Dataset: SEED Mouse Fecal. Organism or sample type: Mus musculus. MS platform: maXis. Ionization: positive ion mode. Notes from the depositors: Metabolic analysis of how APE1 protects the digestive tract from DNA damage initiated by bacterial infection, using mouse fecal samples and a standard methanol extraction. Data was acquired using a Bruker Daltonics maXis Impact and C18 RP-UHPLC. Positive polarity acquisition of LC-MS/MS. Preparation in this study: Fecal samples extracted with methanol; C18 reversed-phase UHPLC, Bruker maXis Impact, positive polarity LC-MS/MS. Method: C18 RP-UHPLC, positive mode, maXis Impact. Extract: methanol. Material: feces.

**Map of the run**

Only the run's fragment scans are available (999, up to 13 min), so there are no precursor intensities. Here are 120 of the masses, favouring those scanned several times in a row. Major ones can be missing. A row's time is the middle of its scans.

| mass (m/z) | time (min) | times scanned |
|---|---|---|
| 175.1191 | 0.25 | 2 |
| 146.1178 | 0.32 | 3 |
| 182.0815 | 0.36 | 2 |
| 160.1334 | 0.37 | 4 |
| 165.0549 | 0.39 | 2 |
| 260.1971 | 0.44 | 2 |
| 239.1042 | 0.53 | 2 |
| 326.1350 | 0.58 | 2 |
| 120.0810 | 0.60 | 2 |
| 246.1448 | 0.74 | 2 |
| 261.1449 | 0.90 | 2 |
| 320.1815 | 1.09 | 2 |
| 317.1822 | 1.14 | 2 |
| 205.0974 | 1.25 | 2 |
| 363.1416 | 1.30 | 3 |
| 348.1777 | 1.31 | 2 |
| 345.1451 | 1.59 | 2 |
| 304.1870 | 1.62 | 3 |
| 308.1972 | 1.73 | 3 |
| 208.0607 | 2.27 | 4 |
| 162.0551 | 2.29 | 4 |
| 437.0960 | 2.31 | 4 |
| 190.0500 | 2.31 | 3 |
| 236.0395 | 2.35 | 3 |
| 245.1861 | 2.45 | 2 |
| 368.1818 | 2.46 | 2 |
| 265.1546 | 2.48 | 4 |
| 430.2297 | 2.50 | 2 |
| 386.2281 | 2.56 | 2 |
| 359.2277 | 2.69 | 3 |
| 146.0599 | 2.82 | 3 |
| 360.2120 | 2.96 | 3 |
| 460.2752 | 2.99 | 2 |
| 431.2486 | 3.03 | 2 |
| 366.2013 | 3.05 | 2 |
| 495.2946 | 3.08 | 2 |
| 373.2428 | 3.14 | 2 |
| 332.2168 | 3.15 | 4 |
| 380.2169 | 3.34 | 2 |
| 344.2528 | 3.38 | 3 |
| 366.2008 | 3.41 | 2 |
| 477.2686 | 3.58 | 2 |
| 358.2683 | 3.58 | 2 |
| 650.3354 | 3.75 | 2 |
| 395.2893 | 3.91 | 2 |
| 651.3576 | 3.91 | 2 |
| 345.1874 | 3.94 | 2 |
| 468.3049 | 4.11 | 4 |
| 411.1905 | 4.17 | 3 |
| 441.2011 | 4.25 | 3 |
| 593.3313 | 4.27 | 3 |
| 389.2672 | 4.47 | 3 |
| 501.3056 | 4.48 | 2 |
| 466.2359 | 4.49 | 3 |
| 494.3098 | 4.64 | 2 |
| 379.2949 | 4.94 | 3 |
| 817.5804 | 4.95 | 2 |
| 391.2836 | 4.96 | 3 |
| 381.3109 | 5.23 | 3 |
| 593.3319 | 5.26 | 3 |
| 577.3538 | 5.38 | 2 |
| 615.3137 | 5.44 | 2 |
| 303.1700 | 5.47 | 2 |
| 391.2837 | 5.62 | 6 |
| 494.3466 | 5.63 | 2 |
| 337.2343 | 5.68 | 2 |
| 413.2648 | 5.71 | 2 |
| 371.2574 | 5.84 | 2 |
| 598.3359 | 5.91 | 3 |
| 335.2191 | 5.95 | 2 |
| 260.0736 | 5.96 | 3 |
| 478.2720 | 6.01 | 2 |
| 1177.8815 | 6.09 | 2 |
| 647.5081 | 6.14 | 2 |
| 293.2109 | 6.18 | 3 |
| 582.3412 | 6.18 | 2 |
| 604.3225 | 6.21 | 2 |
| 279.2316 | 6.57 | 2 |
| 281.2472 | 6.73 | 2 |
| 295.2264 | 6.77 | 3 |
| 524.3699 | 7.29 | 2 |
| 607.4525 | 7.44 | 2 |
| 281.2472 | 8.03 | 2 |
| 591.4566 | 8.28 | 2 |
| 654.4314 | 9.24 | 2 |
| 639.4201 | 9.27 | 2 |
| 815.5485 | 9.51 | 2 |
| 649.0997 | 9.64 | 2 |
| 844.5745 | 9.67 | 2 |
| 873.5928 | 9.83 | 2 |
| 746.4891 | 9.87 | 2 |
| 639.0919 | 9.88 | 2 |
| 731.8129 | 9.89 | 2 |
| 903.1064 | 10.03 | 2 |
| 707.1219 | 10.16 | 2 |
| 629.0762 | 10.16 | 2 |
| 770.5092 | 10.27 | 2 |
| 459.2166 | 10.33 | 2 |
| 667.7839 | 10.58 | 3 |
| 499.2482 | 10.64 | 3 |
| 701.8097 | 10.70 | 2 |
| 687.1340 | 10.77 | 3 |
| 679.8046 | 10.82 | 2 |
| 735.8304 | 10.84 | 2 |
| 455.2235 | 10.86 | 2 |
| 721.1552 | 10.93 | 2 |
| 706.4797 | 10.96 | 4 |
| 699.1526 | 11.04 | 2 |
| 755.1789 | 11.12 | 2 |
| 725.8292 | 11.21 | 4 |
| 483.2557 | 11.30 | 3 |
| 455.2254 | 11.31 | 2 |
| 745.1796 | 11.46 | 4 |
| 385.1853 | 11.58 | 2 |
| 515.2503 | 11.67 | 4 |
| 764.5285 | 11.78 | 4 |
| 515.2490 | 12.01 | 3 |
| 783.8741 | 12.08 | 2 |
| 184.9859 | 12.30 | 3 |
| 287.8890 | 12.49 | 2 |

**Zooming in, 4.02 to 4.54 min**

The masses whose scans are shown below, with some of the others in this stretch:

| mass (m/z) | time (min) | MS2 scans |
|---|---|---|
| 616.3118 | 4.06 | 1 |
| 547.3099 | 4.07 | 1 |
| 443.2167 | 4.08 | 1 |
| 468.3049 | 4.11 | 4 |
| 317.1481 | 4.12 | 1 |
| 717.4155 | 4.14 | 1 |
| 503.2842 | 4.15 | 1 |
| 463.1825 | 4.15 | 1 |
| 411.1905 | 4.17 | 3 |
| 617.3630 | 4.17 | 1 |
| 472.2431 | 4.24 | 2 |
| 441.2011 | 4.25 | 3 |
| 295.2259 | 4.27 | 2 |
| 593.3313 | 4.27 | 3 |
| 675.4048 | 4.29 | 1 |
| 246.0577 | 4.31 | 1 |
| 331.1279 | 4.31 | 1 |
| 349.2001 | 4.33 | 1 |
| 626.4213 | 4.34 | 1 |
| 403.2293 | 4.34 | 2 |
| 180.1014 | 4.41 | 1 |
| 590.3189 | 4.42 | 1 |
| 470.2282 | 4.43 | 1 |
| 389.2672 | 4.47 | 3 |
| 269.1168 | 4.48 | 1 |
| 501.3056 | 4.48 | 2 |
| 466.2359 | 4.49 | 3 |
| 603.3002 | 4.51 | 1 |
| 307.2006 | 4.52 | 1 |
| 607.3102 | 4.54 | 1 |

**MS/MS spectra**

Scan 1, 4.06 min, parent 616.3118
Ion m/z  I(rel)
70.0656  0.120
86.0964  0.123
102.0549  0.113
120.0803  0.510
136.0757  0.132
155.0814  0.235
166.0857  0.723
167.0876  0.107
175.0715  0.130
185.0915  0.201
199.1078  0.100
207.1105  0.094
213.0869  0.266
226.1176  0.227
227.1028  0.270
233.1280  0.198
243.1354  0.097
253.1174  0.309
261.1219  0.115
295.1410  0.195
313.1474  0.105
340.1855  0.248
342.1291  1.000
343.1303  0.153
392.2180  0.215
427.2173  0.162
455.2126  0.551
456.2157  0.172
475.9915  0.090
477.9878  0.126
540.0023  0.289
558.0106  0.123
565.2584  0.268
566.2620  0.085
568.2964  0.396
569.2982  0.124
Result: Small ions: 155.0814 C7H11N2O2+, 136.0757 C8H10NO+, 120.0803 C8H10N+, 102.0549 C4H8NO2+, 86.0964 C5H12N+, 70.0656 C4H8N+. No confident formula. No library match.

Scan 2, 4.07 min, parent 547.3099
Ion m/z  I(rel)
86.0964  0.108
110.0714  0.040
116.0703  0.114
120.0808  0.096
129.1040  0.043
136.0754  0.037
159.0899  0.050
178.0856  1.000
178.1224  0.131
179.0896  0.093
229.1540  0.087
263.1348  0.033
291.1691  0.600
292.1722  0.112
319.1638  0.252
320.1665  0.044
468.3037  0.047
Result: Ion C28H43N4O7+, likely [M+H]+ of C28H42N4O7; structure open. Confidence 0.91.
Fragment ions: 319.1638 C17H23N2O4+; 291.1691 C16H23N2O3+; 229.1540 C11H21N2O3+; 178.1224 C11H16NO+; 178.0856 C10H12NO2+; 120.0808 C8H10N+; 116.0703 C5H10NO2+; 110.0714 C5H8N3+; 86.0964 C5H12N+

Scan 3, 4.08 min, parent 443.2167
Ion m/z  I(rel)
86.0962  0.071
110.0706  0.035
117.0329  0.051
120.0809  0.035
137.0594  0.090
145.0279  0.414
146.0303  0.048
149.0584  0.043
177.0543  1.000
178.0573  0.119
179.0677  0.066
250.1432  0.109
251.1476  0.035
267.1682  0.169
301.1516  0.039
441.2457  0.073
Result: The ion is C24H31N2O6+. Confidence 0.95. Class: Cinnamic acids and derivatives.
Fragment ions: 250.1432 C14H20NO3+; 177.0543 C10H9O3+; 145.0279 C9H5O2+; 137.0594 C8H9O2+; 117.0329 C8H5O+; 86.0962 C5H12N+

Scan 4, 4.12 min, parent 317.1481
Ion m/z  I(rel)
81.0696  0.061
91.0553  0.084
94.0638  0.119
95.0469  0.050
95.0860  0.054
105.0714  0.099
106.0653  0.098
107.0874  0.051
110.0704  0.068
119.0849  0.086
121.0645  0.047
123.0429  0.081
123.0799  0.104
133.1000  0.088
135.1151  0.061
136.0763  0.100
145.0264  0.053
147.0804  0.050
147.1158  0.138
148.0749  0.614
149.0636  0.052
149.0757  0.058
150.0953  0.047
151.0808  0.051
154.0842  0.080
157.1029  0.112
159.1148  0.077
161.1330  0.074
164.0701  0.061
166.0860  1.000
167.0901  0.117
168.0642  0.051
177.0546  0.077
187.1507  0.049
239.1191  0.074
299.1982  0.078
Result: Small ions: 161.1330 C12H17+, 136.0763 C8H10NO+, 119.0849 C9H11+, 106.0653 C7H8N+, 95.0860 C7H11+, 81.0696 C6H9+. No confident formula. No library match.

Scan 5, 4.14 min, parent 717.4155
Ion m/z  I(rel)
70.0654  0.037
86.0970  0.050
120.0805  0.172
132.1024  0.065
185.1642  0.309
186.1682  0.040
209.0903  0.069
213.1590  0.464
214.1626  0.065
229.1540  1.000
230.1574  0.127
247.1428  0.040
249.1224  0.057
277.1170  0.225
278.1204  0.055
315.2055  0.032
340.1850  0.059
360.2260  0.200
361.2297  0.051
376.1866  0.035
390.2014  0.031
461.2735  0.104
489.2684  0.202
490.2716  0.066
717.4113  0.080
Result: Ion C36H57N6O9+, likely [M+H]+ of C36H56N6O9; structure open. Confidence 0.99.
Fragment ions: 717.4113 precursor; 249.1224 C13H17N2O3+; 229.1540 C11H21N2O3+; 213.1590 C11H21N2O2+; 185.1642 C10H21N2O+; 132.1024 C6H14NO2+; 120.0805 C8H10N+; 86.0970 C5H12N+

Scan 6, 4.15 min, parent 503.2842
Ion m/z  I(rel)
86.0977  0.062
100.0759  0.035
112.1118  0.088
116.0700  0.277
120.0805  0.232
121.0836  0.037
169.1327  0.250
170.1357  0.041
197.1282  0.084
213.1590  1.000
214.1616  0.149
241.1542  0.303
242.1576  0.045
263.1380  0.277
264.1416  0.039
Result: The ion is C26H39N4O6+. Confidence 0.96.
Fragment ions: 263.1380 C14H19N2O3+; 241.1542 C12H21N2O3+; 213.1590 C11H21N2O2+; 197.1282 C10H17N2O2+; 169.1327 C9H17N2O+; 120.0805 C8H10N+; 116.0700 C5H10NO2+; 112.1118 C7H14N+

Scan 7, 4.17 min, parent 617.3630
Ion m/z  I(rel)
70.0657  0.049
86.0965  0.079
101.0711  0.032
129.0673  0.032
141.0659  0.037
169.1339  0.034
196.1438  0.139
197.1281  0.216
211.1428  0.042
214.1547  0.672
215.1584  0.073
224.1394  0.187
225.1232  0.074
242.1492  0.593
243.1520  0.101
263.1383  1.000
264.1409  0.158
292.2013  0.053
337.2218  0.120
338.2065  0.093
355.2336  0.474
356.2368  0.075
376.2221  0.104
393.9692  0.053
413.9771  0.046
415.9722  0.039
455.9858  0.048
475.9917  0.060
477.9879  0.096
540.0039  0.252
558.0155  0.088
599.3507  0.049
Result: Ion C31H49N6O7+, likely [M+H]+ of C31H48N6O7; structure open. Confidence 0.98. Class: Polypeptides.
Fragment ions: 376.2221 C20H30N3O4+; 355.2336 C17H31N4O4+; 338.2065 C17H28N3O4+; 292.2013 C16H26N3O2+; 263.1383 C14H19N2O3+; 242.1492 C11H20N3O3+; 225.1232 C11H17N2O3+; 224.1394 C11H18N3O2+; 214.1547 C10H20N3O2+; 197.1281 C10H17N2O2+; 196.1438 C10H18N3O+; 86.0965 C5H12N+; 70.0657 C4H8N+

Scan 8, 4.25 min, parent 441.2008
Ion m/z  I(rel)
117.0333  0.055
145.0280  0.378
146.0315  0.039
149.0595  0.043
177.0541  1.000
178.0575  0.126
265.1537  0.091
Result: Level 3: C24H28N2O6 | [M+H]+ | Diferuloyl putrescine or isomer | COc1cc(C=CC(=O)NCCCCNC(=O)C=Cc2ccc(O)c(OC)c2)ccc1O. Belongs to Benzenoids > Phenols.
Fragment ions: 265.1537 C14H21N2O3+; 177.0541 C10H9O3+; 149.0595 C9H9O2+; 145.0280 C9H5O2+; 117.0333 C8H5O+

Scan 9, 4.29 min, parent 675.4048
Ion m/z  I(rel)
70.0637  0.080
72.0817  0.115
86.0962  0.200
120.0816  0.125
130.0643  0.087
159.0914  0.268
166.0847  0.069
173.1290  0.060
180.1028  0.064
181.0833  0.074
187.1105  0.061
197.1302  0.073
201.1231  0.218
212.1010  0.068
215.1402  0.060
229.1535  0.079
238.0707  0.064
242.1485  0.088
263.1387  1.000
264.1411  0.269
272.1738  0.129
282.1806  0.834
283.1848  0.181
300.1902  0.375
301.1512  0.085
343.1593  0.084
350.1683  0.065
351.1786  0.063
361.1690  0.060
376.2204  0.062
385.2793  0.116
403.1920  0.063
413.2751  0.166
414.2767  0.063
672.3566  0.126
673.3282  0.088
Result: Ion C34H55N6O8+, likely [M+H]+ of C34H54N6O8; structure open. Confidence 0.95.
Fragment ions: 413.2751 C20H37N4O5+; 403.1920 C15H27N6O7+; 385.2793 C19H37N4O4+; 361.1690 C26H21N2+; 301.1512 C12H21N4O5+; 282.1806 C14H24N3O3+; 263.1387 C14H19N2O3+; 238.0707 C11H12NO5+; 201.1231 C9H17N2O3+; 181.0833 C6H9N6O+; 180.1028 C10H14NO2+; 173.1290 C8H17N2O2+; 159.0914 C10H11N2+; 130.0643 C9H8N+; 120.0816 C8H10N+; 86.0962 C5H12N+; 72.0817 C4H10N+

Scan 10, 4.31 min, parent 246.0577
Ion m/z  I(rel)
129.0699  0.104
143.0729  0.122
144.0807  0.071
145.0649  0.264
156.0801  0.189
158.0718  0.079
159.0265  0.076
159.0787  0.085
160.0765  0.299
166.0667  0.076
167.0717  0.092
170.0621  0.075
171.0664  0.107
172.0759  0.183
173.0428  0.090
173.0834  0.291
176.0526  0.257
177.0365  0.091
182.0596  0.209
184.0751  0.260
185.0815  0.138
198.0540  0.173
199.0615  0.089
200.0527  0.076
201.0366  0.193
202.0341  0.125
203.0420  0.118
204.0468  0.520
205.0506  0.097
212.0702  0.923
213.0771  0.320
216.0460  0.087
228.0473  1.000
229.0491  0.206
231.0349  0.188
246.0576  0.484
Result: Ion C13H12NO2S+, likely [M+H]+ of C13H11NO2S; structure open. Confidence 0.98.
Fragment ions: 246.0576 precursor; 231.0349 C12H9NO2S+•; 228.0473 C13H10NOS+ loss of H2O; 212.0702 C13H10NO2+ loss of H2S; 204.0468 C11H10NOS+ loss of C2H2O; 201.0366 C12H9OS+ loss of CH3NO; 200.0527 C12H10NS+ loss of CH2O2; 198.0540 C12H8NO2+ loss of CH4S; 184.0751 C12H10NO+ loss of CH2OS; 182.0596 C12H8NO+ loss of CH4OS; 177.0365 C10H9OS+ loss of C3H3NO; 176.0526 C10H10NS+ loss of C3H2O2; 173.0834 C11H11NO+•; 173.0428 C11H9S+ loss of C2H3NO2; 172.0759 C11H10NO+ loss of C2H2OS; 160.0765 C10H10NO+ loss of C3H2OS; 159.0265 C10H7S+ loss of C3H5NO2; 156.0801 C11H10N+ loss of C2H2O2S; 145.0649 C10H9O+; 144.0807 C10H10N+; 143.0729 C10H9N+•; 129.0699 C10H9+

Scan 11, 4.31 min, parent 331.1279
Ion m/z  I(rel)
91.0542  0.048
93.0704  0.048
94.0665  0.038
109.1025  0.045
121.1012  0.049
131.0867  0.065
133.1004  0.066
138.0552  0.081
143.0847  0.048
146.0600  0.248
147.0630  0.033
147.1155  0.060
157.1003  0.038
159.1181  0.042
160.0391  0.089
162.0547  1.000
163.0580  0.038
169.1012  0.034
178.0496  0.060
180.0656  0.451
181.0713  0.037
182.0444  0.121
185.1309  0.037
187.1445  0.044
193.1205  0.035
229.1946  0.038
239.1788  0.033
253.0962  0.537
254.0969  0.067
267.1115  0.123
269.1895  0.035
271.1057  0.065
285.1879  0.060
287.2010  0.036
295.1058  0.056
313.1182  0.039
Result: Formula only (level 4): C17H18N2O5, [M+H]+.
Fragment ions: 267.1115 C16H15N2O2+ loss of CH2O2 + H2O; 253.0962 C15H13N2O2+ loss of C2H6O3; 182.0444 C8H8NO4+; 180.0656 C9H10NO3+; 178.0496 C9H8NO3+; 162.0547 C9H8NO2+; 160.0391 C9H6NO2+; 146.0600 C9H8NO+; 143.0847 C11H11+; 138.0552 C7H8NO2+; 133.1004 C10H13+; 121.1012 C9H13+; 93.0704 C7H9+; 91.0542 C7H7+

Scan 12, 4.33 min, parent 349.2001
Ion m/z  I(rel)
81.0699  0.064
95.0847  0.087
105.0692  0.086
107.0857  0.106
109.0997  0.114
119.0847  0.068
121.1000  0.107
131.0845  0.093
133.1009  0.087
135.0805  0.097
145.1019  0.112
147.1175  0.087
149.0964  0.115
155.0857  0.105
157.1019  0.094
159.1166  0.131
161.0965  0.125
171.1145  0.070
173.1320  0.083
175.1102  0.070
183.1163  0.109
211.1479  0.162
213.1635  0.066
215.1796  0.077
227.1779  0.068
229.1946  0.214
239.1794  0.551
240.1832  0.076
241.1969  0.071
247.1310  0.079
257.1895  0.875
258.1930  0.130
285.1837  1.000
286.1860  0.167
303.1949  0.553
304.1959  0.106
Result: Ion C20H29O5+, likely [M+H]+ of C20H28O5; structure open. Confidence 0.93.
Fragment ions: 303.1949 C19H27O3+ loss of CH2O2; 285.1837 C19H25O2+ loss of CH2O2 + H2O; 257.1895 C18H25O+ loss of C2H4O4; 239.1794 C18H23+; 229.1946 C17H25+; 215.1796 C16H23+; 213.1635 C16H21+; 211.1479 C16H19+; 183.1163 C14H15+; 173.1320 C13H17+; 161.0965 C11H13O+; 159.1166 C12H15+; 157.1019 C12H13+; 155.0857 C12H11+; 149.0964 C10H13O+; 147.1175 C11H15+; 145.1019 C11H13+; 135.0805 C9H11O+; 133.1009 C10H13+; 131.0845 C10H11+; 119.0847 C9H11+; 107.0857 C8H11+; 105.0692 C8H9+; 95.0847 C7H11+; 81.0699 C6H9+
Possible structures for C20H28O5 [M+H]+ (probability): Gibberellin A53, C=C1CC23CC1(O)CCC2C1(C)CCCC(C)(C(=O)O)C1C3C(=O)O (15%); C=C1CC23CC1CCC2C1(CO)CCCC(C)(C(=O)O)C1C3C(=O)O (13%); Gibberellin A14, C=C1CC23CC1CCC2C1(C)CCC(O)C(C)(C(=O)O)C1C3C(=O)O (8%); C=C1CC23CC1CCC2C1(C)CCCC(C)(C(=O)O)C1(O)C3C(=O)O (4%); none of these (60%)

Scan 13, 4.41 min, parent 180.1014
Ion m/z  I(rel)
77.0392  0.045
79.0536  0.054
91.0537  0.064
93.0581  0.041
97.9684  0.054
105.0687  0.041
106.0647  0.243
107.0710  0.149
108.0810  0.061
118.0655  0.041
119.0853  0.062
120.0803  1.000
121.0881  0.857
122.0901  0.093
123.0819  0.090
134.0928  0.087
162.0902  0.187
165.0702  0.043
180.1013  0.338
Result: Ion C10H14NO2+, likely [M+H]+ of C10H13NO2; structure open. Confidence 0.79. Class: Pyridines and derivatives.
Fragment ions: 180.1013 precursor; 121.0881 C8H11N+•; 120.0803 C8H10N+ loss of C2H4O2; 119.0853 C9H11+ loss of CH3NO2; 118.0655 C8H8N+ loss of C2H6O2; 108.0810 C7H10N+ loss of C3H4O2; 106.0647 C7H8N+ loss of C3H6O2; 91.0537 C7H7+ loss of C3H7NO2; 79.0536 C6H7+; 77.0392 C6H5+

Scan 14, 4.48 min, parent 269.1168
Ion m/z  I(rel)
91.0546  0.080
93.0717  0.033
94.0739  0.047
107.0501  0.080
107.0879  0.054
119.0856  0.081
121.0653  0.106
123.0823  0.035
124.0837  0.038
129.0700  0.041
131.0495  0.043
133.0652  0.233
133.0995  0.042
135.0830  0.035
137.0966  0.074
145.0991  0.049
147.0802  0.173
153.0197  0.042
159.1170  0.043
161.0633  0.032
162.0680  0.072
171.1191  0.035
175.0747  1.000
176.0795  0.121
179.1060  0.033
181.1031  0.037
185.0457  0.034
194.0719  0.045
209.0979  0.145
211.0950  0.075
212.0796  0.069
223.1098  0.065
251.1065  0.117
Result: The ion is C17H17O3+. Confidence 1.00.
Fragment ions: 251.1065 C17H15O2+ loss of H2O; 175.0747 C11H11O2+ loss of C6H6O; 147.0802 C10H11O+; 137.0966 C9H13O+; 133.0652 C9H9O+; 131.0495 C9H7O+; 129.0700 C10H9+; 121.0653 C8H9O+; 119.0856 C9H11+; 91.0546 C7H7+

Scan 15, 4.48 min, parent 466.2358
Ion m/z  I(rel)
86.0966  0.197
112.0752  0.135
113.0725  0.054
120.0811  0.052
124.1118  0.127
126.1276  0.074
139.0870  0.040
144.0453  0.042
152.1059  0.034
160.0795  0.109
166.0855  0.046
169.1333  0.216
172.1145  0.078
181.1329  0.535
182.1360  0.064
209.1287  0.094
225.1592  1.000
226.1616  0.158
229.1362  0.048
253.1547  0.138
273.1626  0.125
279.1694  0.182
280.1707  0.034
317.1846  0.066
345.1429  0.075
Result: Ion C23H36N3O5S+, likely [M+H]+ of C23H35N3O5S; structure open. Confidence 0.91.
Fragment ions: 345.1429 C18H21N2O5+; 317.1846 C18H25N2O3+; 279.1694 C15H23N2O3+; 253.1547 C13H21N2O3+; 229.1362 C11H21N2OS+; 225.1592 C12H21N2O2+; 209.1287 C11H17N2O2+; 181.1329 C10H17N2O+; 172.1145 C9H18NS+; 169.1333 C9H17N2O+; 166.0855 C9H12NO2+; 160.0795 C7H14NOS+; 139.0870 C7H11N2O+; 126.1276 C8H16N+; 124.1118 C8H14N+; 120.0811 C8H10N+; 112.0752 C6H10NO+; 86.0966 C5H12N+

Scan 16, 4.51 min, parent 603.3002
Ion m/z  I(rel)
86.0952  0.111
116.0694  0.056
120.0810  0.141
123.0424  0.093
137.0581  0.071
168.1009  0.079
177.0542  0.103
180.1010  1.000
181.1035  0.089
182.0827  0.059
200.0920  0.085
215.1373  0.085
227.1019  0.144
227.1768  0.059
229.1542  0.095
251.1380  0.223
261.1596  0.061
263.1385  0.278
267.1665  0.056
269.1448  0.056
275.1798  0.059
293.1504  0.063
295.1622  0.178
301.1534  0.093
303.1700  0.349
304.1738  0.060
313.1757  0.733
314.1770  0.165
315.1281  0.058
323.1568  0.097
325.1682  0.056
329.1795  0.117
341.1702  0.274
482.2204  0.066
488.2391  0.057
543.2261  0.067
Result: Ion C30H43N4O9+, likely [M+H]+ of C30H42N4O9; structure open. This scan alone may not settle the call. Confidence 0.83.
Fragment ions: 488.2391 C25H34N3O7+; 341.1702 C16H25N2O6+; 329.1795 C13H29O9+; 323.1568 C11H23N4O7+; 313.1757 C15H25N2O5+; 303.1700 C17H23N2O3+; 301.1534 C17H21N2O3+; 293.1504 C15H21N2O4+; 275.1798 C21H23+; 269.1448 C8H21N4O6+; 267.1665 C9H23N4O5+; 263.1385 C14H19N2O3+; 261.1596 C15H21N2O2+; 251.1380 C13H19N2O3+; 229.1542 C11H21N2O3+; 227.1019 C10H15N2O4+; 200.0920 C9H14NO4+; 180.1010 C10H14NO2+; 177.0542 C10H9O3+; 168.1009 C9H14NO2+; 120.0810 C8H10N+

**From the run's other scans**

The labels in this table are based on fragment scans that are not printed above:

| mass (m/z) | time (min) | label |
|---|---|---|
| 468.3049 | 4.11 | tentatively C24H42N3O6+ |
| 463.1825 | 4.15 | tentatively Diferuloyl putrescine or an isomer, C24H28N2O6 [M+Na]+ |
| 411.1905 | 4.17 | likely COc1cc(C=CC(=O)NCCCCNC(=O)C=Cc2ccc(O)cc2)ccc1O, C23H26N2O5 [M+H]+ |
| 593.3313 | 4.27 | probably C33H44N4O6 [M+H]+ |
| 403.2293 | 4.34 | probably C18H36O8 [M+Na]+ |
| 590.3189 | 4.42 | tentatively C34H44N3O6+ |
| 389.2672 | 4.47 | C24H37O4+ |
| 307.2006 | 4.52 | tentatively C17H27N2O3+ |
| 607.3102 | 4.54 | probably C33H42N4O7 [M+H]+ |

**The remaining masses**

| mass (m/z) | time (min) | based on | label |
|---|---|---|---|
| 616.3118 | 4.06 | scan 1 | unassigned |
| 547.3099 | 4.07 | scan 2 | probably C28H42N4O7 [M+H]+ |
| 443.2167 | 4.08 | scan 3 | C24H31N2O6+ |
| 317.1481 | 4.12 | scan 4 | unassigned |
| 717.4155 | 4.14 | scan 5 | probably C36H56N6O9 [M+H]+ |
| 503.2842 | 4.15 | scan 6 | C26H39N4O6+ |
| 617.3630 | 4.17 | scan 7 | probably C31H48N6O7 [M+H]+ |
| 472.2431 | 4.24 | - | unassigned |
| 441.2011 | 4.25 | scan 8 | tentatively Diferuloyl putrescine or an isomer, C24H28N2O6 [M+H]+ |
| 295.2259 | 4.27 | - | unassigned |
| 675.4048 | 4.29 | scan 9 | probably C34H54N6O8 [M+H]+ |
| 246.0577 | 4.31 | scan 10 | probably C13H11NO2S [M+H]+ |
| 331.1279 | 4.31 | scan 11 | probably C17H18N2O5 [M+H]+ |
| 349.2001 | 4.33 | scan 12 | probably C20H28O5 [M+H]+ |
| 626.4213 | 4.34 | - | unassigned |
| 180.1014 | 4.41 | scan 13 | probably C10H13NO2 [M+H]+ |
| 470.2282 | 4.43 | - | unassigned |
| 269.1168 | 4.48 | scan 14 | C17H17O3+ |
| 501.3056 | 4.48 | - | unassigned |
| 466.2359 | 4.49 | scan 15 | probably C23H35N3O5S [M+H]+ |
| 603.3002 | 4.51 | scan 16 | probably C30H42N4O9 [M+H]+ |